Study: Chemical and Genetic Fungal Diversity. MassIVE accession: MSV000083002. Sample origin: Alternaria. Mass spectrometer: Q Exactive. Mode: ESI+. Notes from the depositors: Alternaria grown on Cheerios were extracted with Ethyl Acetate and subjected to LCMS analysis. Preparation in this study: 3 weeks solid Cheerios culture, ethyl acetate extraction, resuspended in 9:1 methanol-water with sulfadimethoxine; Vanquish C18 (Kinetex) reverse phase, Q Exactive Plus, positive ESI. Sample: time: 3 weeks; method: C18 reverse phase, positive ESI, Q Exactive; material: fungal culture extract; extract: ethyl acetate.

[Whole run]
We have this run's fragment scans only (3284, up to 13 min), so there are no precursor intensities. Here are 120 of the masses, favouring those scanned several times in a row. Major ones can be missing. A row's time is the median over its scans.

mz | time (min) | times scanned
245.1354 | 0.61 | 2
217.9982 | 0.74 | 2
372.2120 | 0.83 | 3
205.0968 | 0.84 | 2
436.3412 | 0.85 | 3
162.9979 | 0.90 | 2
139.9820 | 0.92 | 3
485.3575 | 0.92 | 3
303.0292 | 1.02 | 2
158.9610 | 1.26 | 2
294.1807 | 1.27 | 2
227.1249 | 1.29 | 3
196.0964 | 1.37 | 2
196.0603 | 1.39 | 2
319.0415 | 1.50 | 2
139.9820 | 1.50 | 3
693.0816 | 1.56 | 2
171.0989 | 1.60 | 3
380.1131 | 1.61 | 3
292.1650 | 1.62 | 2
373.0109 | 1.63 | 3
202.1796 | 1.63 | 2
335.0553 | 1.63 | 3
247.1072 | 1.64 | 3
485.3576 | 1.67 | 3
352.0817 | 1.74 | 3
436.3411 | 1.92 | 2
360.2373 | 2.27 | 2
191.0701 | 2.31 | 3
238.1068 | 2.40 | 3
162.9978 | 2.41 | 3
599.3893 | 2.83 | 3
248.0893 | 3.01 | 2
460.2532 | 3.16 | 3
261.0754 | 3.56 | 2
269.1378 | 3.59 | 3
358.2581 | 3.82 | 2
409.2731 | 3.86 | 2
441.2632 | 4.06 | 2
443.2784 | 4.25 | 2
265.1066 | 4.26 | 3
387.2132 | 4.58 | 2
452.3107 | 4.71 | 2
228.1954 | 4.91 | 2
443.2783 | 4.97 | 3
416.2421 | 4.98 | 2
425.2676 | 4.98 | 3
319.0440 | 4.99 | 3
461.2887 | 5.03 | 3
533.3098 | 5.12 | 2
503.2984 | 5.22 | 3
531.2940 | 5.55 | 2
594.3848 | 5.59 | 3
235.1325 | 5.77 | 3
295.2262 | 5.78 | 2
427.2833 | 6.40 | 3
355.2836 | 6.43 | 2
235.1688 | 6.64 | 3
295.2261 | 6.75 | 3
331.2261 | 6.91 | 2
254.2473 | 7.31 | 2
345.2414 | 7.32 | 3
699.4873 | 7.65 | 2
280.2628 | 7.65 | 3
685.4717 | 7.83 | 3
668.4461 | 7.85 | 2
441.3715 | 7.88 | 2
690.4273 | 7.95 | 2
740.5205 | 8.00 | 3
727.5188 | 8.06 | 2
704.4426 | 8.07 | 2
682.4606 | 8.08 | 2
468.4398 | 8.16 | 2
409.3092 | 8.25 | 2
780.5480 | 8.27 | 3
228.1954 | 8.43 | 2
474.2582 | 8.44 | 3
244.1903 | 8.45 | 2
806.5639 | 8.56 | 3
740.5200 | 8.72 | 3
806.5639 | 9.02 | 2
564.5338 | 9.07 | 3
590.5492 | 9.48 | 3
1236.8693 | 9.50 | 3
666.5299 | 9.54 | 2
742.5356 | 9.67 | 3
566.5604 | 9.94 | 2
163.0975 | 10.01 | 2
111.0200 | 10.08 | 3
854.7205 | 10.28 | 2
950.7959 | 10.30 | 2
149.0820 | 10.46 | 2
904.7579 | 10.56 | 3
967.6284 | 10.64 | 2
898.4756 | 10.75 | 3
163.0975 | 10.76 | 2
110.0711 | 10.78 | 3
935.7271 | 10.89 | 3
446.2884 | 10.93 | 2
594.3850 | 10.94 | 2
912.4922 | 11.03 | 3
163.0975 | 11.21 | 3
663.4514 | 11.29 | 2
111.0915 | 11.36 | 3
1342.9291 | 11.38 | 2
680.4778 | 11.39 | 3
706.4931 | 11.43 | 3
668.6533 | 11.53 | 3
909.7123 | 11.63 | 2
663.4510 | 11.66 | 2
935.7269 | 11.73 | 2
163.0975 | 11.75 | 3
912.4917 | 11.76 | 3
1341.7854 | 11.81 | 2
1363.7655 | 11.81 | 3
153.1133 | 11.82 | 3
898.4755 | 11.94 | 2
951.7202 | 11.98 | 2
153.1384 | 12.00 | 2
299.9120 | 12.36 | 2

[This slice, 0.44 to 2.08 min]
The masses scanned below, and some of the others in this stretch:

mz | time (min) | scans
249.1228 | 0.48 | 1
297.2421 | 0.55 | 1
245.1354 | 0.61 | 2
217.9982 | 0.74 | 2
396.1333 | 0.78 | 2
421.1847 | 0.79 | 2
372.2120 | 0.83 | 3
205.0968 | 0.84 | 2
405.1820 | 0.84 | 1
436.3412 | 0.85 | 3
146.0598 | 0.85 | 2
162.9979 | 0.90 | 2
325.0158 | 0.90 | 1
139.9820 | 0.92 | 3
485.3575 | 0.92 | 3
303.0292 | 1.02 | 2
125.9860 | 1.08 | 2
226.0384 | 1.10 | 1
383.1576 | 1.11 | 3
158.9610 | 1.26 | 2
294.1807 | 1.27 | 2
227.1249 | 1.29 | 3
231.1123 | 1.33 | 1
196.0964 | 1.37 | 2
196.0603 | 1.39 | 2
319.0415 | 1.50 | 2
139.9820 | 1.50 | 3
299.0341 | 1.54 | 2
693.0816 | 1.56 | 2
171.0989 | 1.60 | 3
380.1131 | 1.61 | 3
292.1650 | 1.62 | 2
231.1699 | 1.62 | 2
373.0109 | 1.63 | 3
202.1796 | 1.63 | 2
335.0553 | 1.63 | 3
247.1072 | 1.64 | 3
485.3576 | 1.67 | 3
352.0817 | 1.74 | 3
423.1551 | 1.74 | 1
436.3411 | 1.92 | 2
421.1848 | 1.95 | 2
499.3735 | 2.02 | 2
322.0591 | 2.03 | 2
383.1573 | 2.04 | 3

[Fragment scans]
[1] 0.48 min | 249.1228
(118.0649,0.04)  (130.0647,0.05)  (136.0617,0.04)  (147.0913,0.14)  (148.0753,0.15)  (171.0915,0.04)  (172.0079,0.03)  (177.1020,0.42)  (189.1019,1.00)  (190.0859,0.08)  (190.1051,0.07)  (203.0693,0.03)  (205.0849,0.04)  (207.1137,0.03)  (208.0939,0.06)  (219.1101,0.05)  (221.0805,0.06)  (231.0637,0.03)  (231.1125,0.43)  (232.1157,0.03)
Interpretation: Likely formula C13H16N2O3 ([M+H]+, ion C13H17N2O3+). (p = 0.93)

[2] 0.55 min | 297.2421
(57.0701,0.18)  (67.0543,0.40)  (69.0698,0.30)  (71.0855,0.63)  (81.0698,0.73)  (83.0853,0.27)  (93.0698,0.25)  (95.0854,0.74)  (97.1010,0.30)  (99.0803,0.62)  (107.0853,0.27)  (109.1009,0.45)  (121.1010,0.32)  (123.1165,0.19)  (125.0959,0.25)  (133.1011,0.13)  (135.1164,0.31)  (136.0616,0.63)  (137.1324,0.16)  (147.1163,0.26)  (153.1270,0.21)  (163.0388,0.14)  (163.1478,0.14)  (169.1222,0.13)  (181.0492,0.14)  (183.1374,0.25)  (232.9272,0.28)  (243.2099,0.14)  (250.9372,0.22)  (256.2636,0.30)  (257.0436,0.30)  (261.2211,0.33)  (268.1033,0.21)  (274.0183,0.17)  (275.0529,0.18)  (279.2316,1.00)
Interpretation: Fragment formulas: 279.2316 C18H31O2+, 95.0854 C7H11+. [M+H]+ of C18H32O3. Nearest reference: FA 18:2;O; the fit is partial. Class: fatty acid.

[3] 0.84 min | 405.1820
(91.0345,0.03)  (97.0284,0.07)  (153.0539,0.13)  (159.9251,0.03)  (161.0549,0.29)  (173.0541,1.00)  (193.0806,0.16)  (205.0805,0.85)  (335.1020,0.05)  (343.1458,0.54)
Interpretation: Low-mass fragments fit 153.0539 C8H9O3+, 97.0284 C5H5O2+. Formula: undetermined. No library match.

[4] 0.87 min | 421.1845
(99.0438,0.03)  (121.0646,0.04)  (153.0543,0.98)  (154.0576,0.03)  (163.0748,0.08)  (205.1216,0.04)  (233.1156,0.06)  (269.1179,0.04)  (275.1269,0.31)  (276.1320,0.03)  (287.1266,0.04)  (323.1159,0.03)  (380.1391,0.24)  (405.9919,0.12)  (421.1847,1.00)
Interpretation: Neutral losses: C6H10O4 to 275.1269. Likely formula C22H28O8 ([M+H]+, ion C22H29O8+). (p = 0.83).
Ranked candidates for C22H28O8 [M+H]+: Emerone A, Cc1oc(=O)c2c(c1C)OC1(C)C(O)C(=O)C3(O)C(C)(C)C(=O)CC3(O)C(C)C1C2: 0.08; Aspertetranone C, Cc1oc(=O)c2c(c1C)OC1(C)C(C2)C(C)C2(O)CC(=O)C(C)(C)C(=O)C2(O)C1O: 0.08; something else: 0.84

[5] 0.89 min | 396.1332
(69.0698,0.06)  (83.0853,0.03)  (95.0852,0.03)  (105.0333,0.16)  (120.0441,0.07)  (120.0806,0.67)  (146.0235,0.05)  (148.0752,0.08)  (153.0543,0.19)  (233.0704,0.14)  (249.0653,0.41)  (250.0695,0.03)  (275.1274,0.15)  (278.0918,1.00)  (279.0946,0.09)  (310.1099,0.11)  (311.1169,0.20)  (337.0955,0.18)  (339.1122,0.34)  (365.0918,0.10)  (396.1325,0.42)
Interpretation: Assigned ions: 339.1122 C22H15N2O2+, 337.0955 C22H13N2O2+, 311.1169 C21H15N2O+, 278.0918 C16H12N3O2+, 249.0653 C15H9N2O2+, 120.0806 C8H10N+. [M+H]+ of C24H17N3O3. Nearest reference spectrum 6'-methyl-3-phenylspiro[oxirane-2,7'-quinazolino[3,2-a][1,4]benzodiazepine]-5',13'-dione, CN1C(=O)c2ccccc2-n2c(nc3ccccc3c2=O)C12OC2c1ccccc1; the fit is partial, so an isomer is as likely.

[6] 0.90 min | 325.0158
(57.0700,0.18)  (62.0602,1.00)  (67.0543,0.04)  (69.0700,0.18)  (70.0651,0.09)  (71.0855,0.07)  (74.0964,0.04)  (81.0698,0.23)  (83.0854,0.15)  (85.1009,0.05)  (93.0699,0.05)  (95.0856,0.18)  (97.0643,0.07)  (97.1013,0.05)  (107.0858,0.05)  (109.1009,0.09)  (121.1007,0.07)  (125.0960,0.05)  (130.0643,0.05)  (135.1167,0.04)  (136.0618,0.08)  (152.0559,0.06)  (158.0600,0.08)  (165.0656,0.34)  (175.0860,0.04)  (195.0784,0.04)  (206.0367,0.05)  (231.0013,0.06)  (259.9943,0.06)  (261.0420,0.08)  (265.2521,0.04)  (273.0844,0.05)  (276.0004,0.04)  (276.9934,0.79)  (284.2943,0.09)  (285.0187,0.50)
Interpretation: Low-mass fragments fit 95.0856 C7H11+, 81.0698 C6H9+, 69.0700 C5H9+, 62.0602 C2H8NO+, 57.0700 C4H9+. Formula: undetermined. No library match.

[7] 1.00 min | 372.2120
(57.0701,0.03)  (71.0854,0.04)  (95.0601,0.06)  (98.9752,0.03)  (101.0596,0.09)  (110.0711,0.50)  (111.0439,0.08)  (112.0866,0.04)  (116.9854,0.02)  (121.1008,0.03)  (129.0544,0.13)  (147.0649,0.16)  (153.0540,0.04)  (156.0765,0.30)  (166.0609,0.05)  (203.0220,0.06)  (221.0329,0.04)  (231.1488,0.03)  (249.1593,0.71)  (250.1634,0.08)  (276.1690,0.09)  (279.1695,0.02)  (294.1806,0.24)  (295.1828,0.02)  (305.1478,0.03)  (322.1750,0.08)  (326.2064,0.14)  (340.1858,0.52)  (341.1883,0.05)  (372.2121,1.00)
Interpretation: Likely formula C17H29N3O6 ([M+H]+, ion C17H30N3O6+). (p = 0.73)

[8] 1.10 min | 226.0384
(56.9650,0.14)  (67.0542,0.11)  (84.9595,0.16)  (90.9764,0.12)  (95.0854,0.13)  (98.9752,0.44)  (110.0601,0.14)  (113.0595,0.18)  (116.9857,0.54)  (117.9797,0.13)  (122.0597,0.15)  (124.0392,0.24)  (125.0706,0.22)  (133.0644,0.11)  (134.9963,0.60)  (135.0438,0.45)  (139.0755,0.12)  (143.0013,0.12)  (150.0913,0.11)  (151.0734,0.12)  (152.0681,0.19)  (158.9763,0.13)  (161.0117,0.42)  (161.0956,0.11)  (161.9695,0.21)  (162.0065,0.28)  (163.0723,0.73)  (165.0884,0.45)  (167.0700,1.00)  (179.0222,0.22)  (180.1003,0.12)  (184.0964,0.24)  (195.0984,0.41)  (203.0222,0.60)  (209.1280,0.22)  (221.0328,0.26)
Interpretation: Reads as calcium adduct ion (CaC8H12NO4+). (p = 0.55)

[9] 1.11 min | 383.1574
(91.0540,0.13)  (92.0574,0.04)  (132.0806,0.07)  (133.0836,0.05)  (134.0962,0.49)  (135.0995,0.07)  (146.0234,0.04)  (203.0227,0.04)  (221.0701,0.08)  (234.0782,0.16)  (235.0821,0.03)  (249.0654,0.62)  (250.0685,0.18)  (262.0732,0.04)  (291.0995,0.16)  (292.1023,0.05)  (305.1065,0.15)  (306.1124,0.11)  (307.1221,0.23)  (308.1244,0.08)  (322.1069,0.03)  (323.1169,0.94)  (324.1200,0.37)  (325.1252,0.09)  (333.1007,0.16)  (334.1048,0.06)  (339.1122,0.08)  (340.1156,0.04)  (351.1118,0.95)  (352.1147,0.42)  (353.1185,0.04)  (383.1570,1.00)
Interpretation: Low-mass fragments fit 134.0962 C9H12N+, 132.0806 C9H10N+, 91.0540 C7H7+. Formula: undetermined. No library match.

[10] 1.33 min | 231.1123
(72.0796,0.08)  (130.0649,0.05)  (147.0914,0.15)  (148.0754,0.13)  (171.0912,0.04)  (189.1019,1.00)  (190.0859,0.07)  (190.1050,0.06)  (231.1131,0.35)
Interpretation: Likely formula C13H14N2O2 ([M+H]+, ion C13H15N2O2+). (p = 0.93) Likely class: Indoles and derivatives.

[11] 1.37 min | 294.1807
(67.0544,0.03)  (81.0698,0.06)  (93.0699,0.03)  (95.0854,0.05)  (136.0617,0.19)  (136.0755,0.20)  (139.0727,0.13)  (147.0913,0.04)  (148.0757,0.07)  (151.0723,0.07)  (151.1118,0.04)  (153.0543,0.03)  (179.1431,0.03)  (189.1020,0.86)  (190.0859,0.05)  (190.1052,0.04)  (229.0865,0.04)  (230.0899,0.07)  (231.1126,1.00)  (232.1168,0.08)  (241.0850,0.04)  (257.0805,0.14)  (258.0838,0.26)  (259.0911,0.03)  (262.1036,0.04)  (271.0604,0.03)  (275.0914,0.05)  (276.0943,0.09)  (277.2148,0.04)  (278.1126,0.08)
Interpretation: Likely formula C15H20N2O3 ([M+NH4]+, ion C15H24N3O3+). (p = 0.77)

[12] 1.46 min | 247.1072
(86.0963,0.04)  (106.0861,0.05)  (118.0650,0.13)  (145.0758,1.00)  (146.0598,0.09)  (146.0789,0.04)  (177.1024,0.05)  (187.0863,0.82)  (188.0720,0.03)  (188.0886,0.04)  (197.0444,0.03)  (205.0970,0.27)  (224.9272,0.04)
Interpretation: Likely formula C13H14N2O3 ([M+H]+, ion C13H15N2O3+). (p = 0.91)

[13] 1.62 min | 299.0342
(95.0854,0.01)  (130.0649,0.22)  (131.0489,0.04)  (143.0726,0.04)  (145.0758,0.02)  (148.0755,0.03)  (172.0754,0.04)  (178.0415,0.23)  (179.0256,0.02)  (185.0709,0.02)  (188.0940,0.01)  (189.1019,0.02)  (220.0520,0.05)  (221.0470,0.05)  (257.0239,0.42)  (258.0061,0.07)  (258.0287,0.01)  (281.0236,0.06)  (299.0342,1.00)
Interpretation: The ion is C13H13Cl2N2O2+. (p = 0.93)

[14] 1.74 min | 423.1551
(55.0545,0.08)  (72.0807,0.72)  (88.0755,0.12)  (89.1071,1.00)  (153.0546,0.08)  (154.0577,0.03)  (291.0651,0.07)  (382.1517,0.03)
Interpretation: Low-mass fragments fit 153.0546 C8H9O3+, 89.1071 C4H13N2+, 88.0755 C4H10NO+, 72.0807 C4H10N+, 55.0545 C4H7+. Tentative formulas, best first: C23H23N2O6+ 0.21. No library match.

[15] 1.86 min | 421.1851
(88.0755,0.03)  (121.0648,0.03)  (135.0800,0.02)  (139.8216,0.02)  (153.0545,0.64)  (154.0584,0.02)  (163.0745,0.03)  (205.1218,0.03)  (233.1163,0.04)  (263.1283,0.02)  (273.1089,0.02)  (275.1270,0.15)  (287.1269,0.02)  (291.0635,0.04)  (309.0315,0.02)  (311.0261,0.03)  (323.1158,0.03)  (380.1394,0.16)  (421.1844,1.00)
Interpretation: Neutral losses: C6H10O4 to 275.1270. Likely formula C22H28O8 ([M+H]+, ion C22H29O8+). (p = 0.84).
Ranked candidates for C22H28O8 [M+H]+: Emerone A, Cc1oc(=O)c2c(c1C)OC1(C)C(O)C(=O)C3(O)C(C)(C)C(=O)CC3(O)C(C)C1C2: 0.08; Aspertetranone C, Cc1oc(=O)c2c(c1C)OC1(C)C(C2)C(C)C2(O)CC(=O)C(C)(C)C(=O)C2(O)C1O: 0.08; something else: 0.84

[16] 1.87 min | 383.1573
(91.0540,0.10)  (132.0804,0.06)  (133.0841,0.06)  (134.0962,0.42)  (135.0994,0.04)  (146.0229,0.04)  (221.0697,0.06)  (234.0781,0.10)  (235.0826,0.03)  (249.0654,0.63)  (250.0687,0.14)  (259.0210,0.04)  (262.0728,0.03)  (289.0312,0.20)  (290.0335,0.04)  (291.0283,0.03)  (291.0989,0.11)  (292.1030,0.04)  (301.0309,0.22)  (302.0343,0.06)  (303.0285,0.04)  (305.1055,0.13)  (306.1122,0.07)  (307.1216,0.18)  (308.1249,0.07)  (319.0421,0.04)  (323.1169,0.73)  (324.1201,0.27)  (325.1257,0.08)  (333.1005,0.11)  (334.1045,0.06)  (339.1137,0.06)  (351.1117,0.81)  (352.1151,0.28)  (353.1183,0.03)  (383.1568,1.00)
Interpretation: Low-mass fragments fit 134.0962 C9H12N+, 132.0804 C9H10N+, 91.0540 C7H7+. Formula: undetermined. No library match.

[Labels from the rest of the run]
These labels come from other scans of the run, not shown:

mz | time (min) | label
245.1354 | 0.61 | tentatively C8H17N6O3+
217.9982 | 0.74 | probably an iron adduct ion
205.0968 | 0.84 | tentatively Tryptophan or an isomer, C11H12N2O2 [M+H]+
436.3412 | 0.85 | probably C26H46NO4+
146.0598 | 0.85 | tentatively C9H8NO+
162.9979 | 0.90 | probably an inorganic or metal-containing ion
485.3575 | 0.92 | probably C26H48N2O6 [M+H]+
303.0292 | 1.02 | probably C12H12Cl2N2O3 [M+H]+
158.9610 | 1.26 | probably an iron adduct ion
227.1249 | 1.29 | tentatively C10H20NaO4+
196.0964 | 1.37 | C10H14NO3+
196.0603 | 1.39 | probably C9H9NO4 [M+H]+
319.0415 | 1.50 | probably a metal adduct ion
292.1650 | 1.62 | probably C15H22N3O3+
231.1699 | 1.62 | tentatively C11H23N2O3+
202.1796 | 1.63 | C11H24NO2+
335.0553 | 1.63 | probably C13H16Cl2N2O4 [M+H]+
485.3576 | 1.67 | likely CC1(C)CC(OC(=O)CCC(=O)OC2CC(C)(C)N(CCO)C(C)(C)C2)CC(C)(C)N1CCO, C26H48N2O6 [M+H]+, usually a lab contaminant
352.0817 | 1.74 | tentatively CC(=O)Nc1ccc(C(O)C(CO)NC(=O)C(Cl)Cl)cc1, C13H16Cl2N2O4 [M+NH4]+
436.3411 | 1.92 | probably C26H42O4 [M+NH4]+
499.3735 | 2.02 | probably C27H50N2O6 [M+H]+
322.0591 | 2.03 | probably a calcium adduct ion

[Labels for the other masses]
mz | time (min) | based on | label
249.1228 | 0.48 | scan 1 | probably C13H16N2O3 [M+H]+
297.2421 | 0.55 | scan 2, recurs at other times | tentatively FA 18:2;O or an isomer, C18H32O3 [M+H]+ (perhaps background, or a peak's tail)
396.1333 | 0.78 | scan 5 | tentatively 6'-methyl-3-phenylspiro[oxirane-2,7'-quinazolino[3,2-a][1,4]benzodiazepine]-5',13'-dione or an isomer, C24H17N3O3 [M+H]+
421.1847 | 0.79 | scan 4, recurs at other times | probably C22H28O8 [M+H]+ (perhaps background, or a peak's tail)
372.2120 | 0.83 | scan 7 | probably C17H29N3O6 [M+H]+
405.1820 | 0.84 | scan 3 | unassigned
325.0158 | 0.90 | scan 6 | unassigned
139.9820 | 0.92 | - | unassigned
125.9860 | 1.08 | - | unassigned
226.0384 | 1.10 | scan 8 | probably a calcium adduct ion
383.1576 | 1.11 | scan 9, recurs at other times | unassigned (perhaps background, or a peak's tail)
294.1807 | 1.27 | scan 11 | probably C15H20N2O3 [M+NH4]+
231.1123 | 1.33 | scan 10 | probably C13H14N2O2 [M+H]+
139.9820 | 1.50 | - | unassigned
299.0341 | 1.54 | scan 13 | C13H13Cl2N2O2+
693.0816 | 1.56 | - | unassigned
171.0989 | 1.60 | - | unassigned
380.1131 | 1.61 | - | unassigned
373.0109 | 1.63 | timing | probably [M+K]+ of the molecule that gives 335.0553 (C13H16Cl2N2O4)
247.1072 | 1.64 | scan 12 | probably C13H14N2O3 [M+H]+
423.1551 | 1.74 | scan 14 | unassigned
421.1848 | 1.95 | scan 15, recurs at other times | probably C22H28O8 [M+H]+ (perhaps background, or a peak's tail)
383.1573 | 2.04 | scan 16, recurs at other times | unassigned (perhaps background, or a peak's tail)

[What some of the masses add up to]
- At 1.63 min, 2 masses probably come from one molecule, C13H16Cl2N2O4: 335.0553 [M+H]+ and 373.0109 [M+K]+.